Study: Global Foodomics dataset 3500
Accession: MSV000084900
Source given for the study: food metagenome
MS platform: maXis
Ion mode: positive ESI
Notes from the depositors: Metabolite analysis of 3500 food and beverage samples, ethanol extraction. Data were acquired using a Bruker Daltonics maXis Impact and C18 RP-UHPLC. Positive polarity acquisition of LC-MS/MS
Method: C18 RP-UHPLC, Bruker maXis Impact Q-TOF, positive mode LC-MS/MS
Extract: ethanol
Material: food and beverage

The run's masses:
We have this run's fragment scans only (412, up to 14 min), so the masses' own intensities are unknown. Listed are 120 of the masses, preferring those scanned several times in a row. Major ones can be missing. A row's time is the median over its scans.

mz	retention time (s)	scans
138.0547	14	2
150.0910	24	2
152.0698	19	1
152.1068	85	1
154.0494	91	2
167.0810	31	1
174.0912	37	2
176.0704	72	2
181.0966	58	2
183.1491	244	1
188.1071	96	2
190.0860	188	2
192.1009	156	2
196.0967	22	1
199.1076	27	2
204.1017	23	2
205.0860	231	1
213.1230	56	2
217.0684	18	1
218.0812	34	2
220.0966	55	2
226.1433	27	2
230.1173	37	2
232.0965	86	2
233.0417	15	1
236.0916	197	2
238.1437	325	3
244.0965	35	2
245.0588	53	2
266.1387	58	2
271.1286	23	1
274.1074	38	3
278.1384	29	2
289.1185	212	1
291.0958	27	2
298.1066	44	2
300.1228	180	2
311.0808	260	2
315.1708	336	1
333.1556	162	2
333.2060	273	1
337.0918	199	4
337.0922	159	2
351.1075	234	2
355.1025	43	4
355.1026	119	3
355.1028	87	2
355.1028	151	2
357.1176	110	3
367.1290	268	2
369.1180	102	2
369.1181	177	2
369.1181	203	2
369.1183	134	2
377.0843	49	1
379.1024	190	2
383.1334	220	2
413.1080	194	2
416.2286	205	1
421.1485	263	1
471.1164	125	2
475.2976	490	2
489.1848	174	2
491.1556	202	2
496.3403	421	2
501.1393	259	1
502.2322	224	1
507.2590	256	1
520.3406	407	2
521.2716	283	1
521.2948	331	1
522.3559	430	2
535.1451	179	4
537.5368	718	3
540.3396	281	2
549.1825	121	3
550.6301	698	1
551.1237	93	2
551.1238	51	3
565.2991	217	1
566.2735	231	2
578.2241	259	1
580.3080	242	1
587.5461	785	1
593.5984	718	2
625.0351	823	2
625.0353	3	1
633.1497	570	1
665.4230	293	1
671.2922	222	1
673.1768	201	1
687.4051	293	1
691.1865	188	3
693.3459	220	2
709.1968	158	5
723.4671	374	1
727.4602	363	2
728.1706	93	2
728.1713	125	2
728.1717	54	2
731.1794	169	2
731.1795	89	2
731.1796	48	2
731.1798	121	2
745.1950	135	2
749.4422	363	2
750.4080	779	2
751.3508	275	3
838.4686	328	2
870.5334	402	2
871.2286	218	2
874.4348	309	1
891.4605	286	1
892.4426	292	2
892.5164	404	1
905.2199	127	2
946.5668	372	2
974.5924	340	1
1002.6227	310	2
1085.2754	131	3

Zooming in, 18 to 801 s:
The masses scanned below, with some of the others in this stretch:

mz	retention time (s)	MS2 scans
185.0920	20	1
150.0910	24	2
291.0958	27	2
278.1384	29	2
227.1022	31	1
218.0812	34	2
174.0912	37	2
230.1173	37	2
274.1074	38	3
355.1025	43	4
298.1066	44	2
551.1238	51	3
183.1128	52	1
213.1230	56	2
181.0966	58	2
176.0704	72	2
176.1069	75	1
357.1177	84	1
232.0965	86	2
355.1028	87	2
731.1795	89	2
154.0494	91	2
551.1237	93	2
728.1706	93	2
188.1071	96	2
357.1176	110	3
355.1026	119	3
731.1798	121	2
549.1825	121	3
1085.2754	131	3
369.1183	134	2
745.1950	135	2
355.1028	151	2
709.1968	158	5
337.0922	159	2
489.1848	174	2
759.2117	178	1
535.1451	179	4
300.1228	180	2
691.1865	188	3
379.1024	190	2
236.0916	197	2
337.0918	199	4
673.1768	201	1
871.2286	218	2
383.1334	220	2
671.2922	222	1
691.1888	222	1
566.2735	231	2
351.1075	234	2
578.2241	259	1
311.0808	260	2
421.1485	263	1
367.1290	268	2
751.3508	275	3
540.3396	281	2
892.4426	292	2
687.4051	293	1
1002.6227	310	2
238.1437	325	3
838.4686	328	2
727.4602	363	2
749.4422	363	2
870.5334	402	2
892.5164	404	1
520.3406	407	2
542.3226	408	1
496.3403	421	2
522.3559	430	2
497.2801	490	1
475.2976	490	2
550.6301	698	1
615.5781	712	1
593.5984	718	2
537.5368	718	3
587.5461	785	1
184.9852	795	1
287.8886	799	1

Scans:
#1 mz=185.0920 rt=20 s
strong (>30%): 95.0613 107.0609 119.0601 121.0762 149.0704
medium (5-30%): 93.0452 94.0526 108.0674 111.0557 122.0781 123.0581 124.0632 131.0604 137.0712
C8H13N2O3+; most likely C8H12N2O3 as [M+H]+. No structure assigned. Class: Diazines.
Candidates for C8H12N2O3 [M+H]+, with the chance of each:
4-pyrazin-2-ylbutane-1,2,3-triol, OCC(O)C(O)Cc1cnccn1 0.49
3-[3-(hydroxymethyl)pyrazin-2-yl]propane-1,2-diol, OCc1nccnc1CC(O)CO 0.04
not listed 0.47
Fragment ions:
93.0452 C5H5N2+ (C3H8O3 lost)
94.0526 C5H6N2+•
107.0609 C6H7N2+ (C2H6O3 lost)
108.0674 C6H8N2+•
111.0557 C5H7N2O+ (C3H6O2 lost)
119.0601 C7H7N2+
121.0762 C7H9N2+ (CH2O2 + H2O lost)
124.0632 C6H8N2O+•
131.0604 C8H7N2+ (3 H2O lost)
137.0712 C7H9N2O+ (CH4O2 lost)
149.0704 C8H9N2O+ (2 H2O lost)

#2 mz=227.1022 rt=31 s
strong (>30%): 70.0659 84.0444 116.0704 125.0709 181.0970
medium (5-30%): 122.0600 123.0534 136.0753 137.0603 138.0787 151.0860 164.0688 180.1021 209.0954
C10H15N2O4+; most likely C10H14N2O4 as [M+H]+. No structure assigned. Class: Carboxylic acids and derivatives.
Fragment ions:
70.0659 C4H8N+ (C6H7NO4 lost)
84.0444 C4H6NO+ (C6H9NO3 lost)
116.0704 C5H10NO2+ (C5H5NO2 lost)
122.0600 C7H8NO+ (C3H7NO3 lost)
125.0709 C6H9N2O+ (C4H6O3 lost)
136.0753 C8H10NO+ (C2H5NO3 lost)
137.0603 C8H9O2+ (C2H6N2O2 lost)
138.0787 C7H10N2O+•
151.0860 C8H11N2O+ (C2H4O3 lost)
181.0970 C9H13N2O2+ (CH2O2 lost)

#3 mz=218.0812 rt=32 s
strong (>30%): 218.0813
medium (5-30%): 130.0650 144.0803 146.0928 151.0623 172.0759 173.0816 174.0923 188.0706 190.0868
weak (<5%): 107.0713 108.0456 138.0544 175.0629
C12H12NO3+; most likely C12H11NO3 as [M+H]+. No structure assigned.
Fragment ions:
130.0650 C9H8N+ (C3H4O3 lost)
138.0544 C7H8NO2+ (C5H4O lost)
144.0803 C10H10N+ (C2H2O3 lost)
151.0623 C8H9NO2+•
172.0759 C11H10NO+ (CH2O2 lost)
175.0629 C10H9NO2+•
188.0706 C11H10NO2+ (CH2O lost)
190.0868 C11H12NO2+ (CO lost)
218.0813 C12H12NO3+ precursor

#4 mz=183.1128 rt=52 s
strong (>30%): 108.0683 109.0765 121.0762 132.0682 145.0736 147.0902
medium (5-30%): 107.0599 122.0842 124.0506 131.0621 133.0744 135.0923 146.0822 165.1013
C9H15N2O2+; most likely C9H14N2O2 as [M+H]+. No structure assigned. Class: Diazines.
Fragment ions:
107.0599 C6H7N2+ (C3H8O2 lost)
108.0683 C6H8N2+•
109.0765 C6H9N2+ (C3H6O2 lost)
121.0762 C7H9N2+ (C2H6O2 lost)
122.0842 C7H10N2+•
132.0682 C8H8N2+•
135.0923 C8H11N2+ (CH4O2 lost)
165.1013 C9H13N2O+ (H2O lost)

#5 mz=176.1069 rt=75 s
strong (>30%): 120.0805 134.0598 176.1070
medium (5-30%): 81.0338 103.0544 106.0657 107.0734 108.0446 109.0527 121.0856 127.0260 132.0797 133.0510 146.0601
Ion formula C11H14NO+; adduct and structure open.
Fragment ions:
81.0338 C5H5O+ (C6H9N lost)
103.0544 C8H7+ (C3H7NO lost)
106.0657 C7H8N+ (C4H6O lost)
107.0734 C7H9N+•
108.0446 C6H6NO+ (C5H8 lost)
109.0527 C6H7NO+•
120.0805 C8H10N+ (C3H4O lost)
132.0797 C9H10N+ (C2H4O lost)
134.0598 C8H8NO+ (C3H6 lost)
146.0601 C9H8NO+ (C2H6 lost)
176.1070 C11H14NO+ precursor

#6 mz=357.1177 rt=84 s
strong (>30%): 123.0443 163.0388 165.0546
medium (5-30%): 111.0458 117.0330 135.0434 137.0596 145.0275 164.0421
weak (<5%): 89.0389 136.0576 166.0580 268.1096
C16H21O9+; most likely C16H20O9 as [M+H]+. No structure assigned.
Fragment ions:
117.0330 C8H5O+
123.0443 C7H7O2+
135.0434 C8H7O2+
137.0596 C8H9O2+
145.0275 C9H5O2+
165.0546 C9H9O3+ (C7H12O6 lost)

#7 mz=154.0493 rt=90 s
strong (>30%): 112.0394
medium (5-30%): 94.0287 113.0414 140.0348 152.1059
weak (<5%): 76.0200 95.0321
C7H8NO3+; most likely C7H7NO3 as [M+H]+. No structure assigned.
Fragment ions:
94.0287 C5H4NO+ (C2H4O2 lost)
112.0394 C5H6NO2+ (C2H2O lost)
140.0348 C6H6NO3+ (CH2 lost)

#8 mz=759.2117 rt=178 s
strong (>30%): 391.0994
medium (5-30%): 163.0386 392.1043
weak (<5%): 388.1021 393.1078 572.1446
Ion formula C34H40NaO18+; adduct and structure open. Class: Organooxygen compounds.
Fragment ions:
391.0994 C17H20NaO9+

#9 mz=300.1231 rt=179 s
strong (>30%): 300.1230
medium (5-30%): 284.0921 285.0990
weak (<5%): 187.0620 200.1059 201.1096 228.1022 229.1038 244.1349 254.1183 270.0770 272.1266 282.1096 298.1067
C17H18NO4+; most likely C17H17NO4 as [M+H]+. No structure assigned.
Candidates for C17H17NO4 [M+H]+, with the chance of each:
Cc1c(-c2cc3cc(N(C)C)ccc3o2)oc(=O)c(C)c1O 0.29
Cereolactam, Cc1cc(O)c2c3c(c(O)c4c(c13)OC(C)C4(C)C)NC2=O 0.07
CCNc1ccc2oc(-c3oc(=O)c(C)c(O)c3C)cc2c1 0.03
not listed 0.61
Fragment ions:
200.1059 C13H14NO+ (C4H4O3 lost)
228.1022 C14H14NO2+ (C3H4O2 lost)
254.1183 C16H16NO2+ (CH2O2 lost)
270.0770 C15H12NO4+ (C2H6 lost)
272.1266 C16H18NO3+ (CO lost)
284.0921 C16H14NO4+ (CH4 lost)
285.0990 C16H15NO4+•
300.1230 C17H18NO4+ precursor

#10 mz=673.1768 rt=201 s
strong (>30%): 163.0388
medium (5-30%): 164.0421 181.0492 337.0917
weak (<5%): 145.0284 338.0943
Ion formula C32H33O16+; adduct and structure open.
Fragment ions:
181.0492 C9H9O4+
337.0917 C16H17O8+

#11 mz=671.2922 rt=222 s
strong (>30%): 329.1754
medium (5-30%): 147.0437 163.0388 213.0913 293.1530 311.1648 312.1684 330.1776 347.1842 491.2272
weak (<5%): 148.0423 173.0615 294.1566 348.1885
C32H47O15+; most likely C32H46O15 as [M+H]+. No structure assigned.
Fragment ions:
147.0437 C9H7O2+
213.0913 C14H13O2+
293.1530 C20H21O2+
311.1648 C20H23O3+
329.1754 C20H25O4+
347.1842 C20H27O5+
491.2272 C26H35O9+ (C6H12O6 lost)

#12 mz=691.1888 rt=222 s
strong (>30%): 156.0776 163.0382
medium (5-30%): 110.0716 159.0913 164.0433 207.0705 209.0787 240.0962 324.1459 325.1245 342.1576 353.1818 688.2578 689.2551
C32H35O17+; most likely C32H34O17 as [M+H]+. No structure assigned.
Candidates for C32H34O17 [M+H]+, with the chance of each:
O=C(C=Cc1ccc(O)c(O)c1)OC1CC(O)(C(=O)OC2(C(=O)O)CC(O)C(O)C(OC(=O)C=Cc3ccc(O)c(O)c3)C2)CC(O)C1O 0.18
not listed 0.82

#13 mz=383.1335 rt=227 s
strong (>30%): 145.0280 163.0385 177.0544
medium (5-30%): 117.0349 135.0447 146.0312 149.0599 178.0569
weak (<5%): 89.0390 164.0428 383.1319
C18H23O9+; most likely C18H22O9 as [M+H]+. No structure assigned.
Candidates for C18H22O9 [M+H]+, with the chance of each:
Ethyl chlorogenate, CCOC(=O)C1(O)CC(O)C(O)C(OC(=O)C=Cc2ccc(O)c(O)c2)C1 0.44
Ethyl 4-O-caffeoylquinate, CCOC(=O)C1(O)CC(O)C(OC(=O)C=Cc2ccc(O)c(O)c2)C(O)C1 0.06
COC(=O)C1(O)CC(O)C(OC(=O)C=Cc2ccc(O)c(OC)c2)C(O)C1 0.03
not listed 0.47
Fragment ions:
135.0447 C8H7O2+
145.0280 C9H5O2+
149.0599 C9H9O2+
177.0544 C10H9O3+
383.1319 C18H23O9+ precursor

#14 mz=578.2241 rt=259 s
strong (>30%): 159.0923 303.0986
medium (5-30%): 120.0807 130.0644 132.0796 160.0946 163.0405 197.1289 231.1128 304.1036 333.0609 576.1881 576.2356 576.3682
C29H32N5O8+; most likely C29H31N5O8 as [M+H]+. No structure assigned. Class: Polypeptides.
Candidates for C29H31N5O8 [M+H]+, with the chance of each:
O=C(O)CC(NC(=O)C(Cc1c[nH]c2ccccc12)NC(=O)C(Cc1ccccc1)NC(=O)C1CCC(=O)N1)C(=O)O (in silico) 0.12
not listed 0.88
Fragment ions:
120.0807 C8H10N+
130.0644 C9H8N+
159.0923 C10H11N2+
197.1289 C10H17N2O2+
231.1128 C13H15N2O2+
303.0986 C15H15N2O5+

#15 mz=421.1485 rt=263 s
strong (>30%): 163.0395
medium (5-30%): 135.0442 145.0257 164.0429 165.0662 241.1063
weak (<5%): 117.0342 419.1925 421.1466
Ion formula C21H25O9+; adduct and structure open.
Fragment ions:
135.0442 C8H7O2+
241.1063 C12H17O5+ (C9H8O4 lost)
421.1466 C21H25O9+ precursor

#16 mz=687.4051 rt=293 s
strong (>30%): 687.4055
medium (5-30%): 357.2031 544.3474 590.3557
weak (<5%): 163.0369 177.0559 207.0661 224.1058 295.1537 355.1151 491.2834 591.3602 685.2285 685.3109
C33H56N6NaO8+; most likely C33H56N6O8 as [M+Na]+. No structure assigned. Another ion of the same compound would help confirm this.
Fragment ions:
207.0661 C12H7N4+
590.3557 C30H48N5O7+ (C3H8NNaO lost)
687.4055 C33H56N6NaO8+ precursor

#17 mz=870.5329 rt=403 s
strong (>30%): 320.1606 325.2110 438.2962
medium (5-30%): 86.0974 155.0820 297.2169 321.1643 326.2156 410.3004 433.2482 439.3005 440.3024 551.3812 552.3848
Tentative composition C45H72N7O10+.
Fragment ions:
155.0820 C7H11N2O2+
297.2169 C16H29N2O3+
325.2110 C17H29N2O4+
551.3812 C29H51N4O6+

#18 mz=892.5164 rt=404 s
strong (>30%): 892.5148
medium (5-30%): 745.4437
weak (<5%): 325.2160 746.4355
Tentative composition C45H71N7NaO10+. This scan alone may not settle the call.
Fragment ions:
325.2160 C22H29O2+
892.5148 C45H71N7NaO10+ precursor

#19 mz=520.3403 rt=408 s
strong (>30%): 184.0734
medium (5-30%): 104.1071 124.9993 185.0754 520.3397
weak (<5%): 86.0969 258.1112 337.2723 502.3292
Lipid: LPC 18:2 (C26H50NO7P, [M+H]+).
Fragment ions:
86.0969 C5H12N+
104.1071 C5H14NO+
124.9993 C2H6O4P+
184.0734 C5H15NO4P+
502.3292 C26H49NO6P+ (H2O lost)
520.3397 C26H51NO7P+ precursor

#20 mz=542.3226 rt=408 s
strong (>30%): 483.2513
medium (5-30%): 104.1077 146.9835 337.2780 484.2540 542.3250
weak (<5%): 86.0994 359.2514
Elutes with scan 19, and the two masses fit one molecule, C26H50NO7P, as [M+H]+ there and [M+Na]+ here. The ion is then C26H50NNaO7P+.

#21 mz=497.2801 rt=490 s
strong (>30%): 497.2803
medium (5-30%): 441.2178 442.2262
Tentative composition C32H37N2O3+. This scan alone may not settle the call.
Fragment ions:
441.2178 C28H29N2O3+ (C4H8 lost)
442.2262 C28H30N2O3+•
497.2803 C32H37N2O3+ precursor

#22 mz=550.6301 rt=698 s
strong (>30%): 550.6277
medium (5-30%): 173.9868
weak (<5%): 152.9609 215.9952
Reads as inorganic or metal-containing ion.

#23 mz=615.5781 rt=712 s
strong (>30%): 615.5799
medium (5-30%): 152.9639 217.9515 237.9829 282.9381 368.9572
Ion formula C38H76N2NaO2+; adduct and structure open. Another ion of the same compound would help confirm this.

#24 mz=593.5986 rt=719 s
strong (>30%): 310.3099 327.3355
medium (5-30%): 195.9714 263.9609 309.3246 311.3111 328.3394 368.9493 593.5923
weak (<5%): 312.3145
[M+H]+ of C38H76N2O2; a weak lead is CCCCCCCCCCCCCCCCCC(=O)NCCNC(=O)CCCCCCCCCCCCCCCCC or something close to it. This scan alone may not settle the call.
Fragment ions:
310.3099 C20H40NO+
327.3355 C20H43N2O+
593.5923 C38H77N2O2+ precursor

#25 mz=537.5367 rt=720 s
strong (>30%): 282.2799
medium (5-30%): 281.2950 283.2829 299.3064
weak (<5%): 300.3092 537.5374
[M+H]+ of C34H68N2O2; a weak lead is N-[2-(hexadecanoylamino)ethyl]hexadecanamide, CCCCCCCCCCCCCCCC(=O)NCCNC(=O)CCCCCCCCCCCCCCC or something close to it. Class: Fatty Acyls.
Fragment ions:
281.2950 C18H37N2+
282.2799 C18H36NO+
299.3064 C18H39N2O+
537.5374 C34H69N2O2+ precursor

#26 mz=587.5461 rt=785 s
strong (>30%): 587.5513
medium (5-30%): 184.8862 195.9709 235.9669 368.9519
Reads as inorganic or metal-containing ion.

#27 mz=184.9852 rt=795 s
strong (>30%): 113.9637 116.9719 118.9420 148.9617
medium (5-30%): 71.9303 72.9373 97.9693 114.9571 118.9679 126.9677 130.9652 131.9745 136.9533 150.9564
Reads as inorganic or metal-containing ion.

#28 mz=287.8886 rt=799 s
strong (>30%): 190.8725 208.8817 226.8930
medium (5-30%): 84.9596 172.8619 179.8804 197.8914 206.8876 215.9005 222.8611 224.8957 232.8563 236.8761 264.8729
Reads as inorganic or metal-containing ion.

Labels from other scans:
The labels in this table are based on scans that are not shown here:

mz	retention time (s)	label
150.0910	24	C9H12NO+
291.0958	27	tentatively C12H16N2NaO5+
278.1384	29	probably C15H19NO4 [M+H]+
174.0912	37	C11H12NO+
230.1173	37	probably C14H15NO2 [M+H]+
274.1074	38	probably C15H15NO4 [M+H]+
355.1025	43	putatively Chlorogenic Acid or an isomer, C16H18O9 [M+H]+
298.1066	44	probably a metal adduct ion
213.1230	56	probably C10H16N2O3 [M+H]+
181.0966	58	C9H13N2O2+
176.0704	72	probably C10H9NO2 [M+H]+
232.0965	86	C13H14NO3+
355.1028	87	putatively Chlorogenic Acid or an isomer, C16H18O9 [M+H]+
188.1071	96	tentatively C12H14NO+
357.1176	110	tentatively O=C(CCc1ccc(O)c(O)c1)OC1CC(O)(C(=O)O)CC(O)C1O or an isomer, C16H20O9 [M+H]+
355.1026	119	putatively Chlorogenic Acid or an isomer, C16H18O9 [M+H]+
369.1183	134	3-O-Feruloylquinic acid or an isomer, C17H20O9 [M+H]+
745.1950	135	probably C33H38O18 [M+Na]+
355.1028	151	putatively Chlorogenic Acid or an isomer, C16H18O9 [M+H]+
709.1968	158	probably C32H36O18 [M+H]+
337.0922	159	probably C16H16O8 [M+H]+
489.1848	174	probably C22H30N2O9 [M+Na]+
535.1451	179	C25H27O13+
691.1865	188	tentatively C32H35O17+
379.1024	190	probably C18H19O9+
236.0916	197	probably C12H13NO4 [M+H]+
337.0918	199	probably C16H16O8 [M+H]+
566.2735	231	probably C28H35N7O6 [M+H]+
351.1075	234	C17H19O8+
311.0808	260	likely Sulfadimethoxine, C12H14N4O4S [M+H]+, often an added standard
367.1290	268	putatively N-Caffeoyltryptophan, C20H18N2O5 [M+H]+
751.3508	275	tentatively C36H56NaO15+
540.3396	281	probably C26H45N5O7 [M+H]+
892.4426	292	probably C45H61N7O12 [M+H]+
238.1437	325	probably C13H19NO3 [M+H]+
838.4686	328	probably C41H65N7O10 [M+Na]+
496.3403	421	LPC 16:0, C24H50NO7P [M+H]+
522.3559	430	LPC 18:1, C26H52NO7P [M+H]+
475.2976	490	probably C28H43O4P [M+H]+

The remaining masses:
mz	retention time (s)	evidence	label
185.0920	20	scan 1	probably C8H12N2O3 [M+H]+
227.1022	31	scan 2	probably C10H14N2O4 [M+H]+
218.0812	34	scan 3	probably C12H11NO3 [M+H]+
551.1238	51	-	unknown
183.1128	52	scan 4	probably C9H14N2O2 [M+H]+
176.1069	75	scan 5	C11H14NO+
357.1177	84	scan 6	probably C16H20O9 [M+H]+
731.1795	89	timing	probably [2M+Na]+ of the molecule that gives 355.1028 (putatively Chlorogenic Acid or an isomer)
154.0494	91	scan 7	probably C7H7NO3 [M+H]+
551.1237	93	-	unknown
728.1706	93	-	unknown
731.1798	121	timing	probably [2M+Na]+ of the molecule that gives 355.1026 (putatively Chlorogenic Acid or an isomer)
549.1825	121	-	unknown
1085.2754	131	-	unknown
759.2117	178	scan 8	C34H40NaO18+
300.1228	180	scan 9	probably C17H17NO4 [M+H]+
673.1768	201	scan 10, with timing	probably [2M+H]+ of the molecule that gives 337.0918 (C16H16O8)
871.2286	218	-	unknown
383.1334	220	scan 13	probably C18H22O9 [M+H]+
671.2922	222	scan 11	probably C32H46O15 [M+H]+
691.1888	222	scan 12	probably C32H34O17 [M+H]+
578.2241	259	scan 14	probably C29H31N5O8 [M+H]+
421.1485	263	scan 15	C21H25O9+
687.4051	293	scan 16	probably C33H56N6O8 [M+Na]+
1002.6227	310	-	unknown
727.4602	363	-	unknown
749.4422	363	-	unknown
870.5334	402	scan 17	tentatively C45H72N7O10+
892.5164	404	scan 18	tentatively C45H71N7NaO10+
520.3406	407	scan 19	LPC 18:2, C26H50NO7P [M+H]+
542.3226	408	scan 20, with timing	probably [M+Na]+ of the molecule that gives 520.3406 (LPC 18:2)
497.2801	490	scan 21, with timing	tentatively C32H37N2O3+, though it may just be [M+Na]+ of the molecule that gives 475.2976 (C28H43O4P)
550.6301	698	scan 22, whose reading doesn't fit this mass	unknown
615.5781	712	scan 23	probably C38H76N2NaO2+
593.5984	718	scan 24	tentatively CCCCCCCCCCCCCCCCCC(=O)NCCNC(=O)CCCCCCCCCCCCCCCCC or an isomer, C38H76N2O2 [M+H]+, usually a lab contaminant
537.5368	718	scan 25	tentatively N-[2-(hexadecanoylamino)ethyl]hexadecanamide or an isomer, C34H68N2O2 [M+H]+, usually a lab contaminant
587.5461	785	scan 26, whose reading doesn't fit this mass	unknown
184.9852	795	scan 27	probably an inorganic or metal-containing ion
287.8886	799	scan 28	probably an inorganic or metal-containing ion

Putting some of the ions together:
- At 87 s, 2 masses probably come from one molecule, putatively Chlorogenic Acid or an isomer (C16H18O9): 355.1028 [M+H]+ and 731.1795 [2M+Na]+.
- At 119 s, 2 masses probably come from one molecule, putatively Chlorogenic Acid or an isomer (C16H18O9): 355.1026 [M+H]+ and 731.1798 [2M+Na]+.
- At 199 s, 2 masses probably come from one molecule, C16H16O8: 337.0918 [M+H]+ and 673.1768 [2M+H]+.
- At 407 s, 2 masses probably come from one molecule, LPC 18:2 (C26H50NO7P): 520.3406 [M+H]+ and 542.3226 [M+Na]+.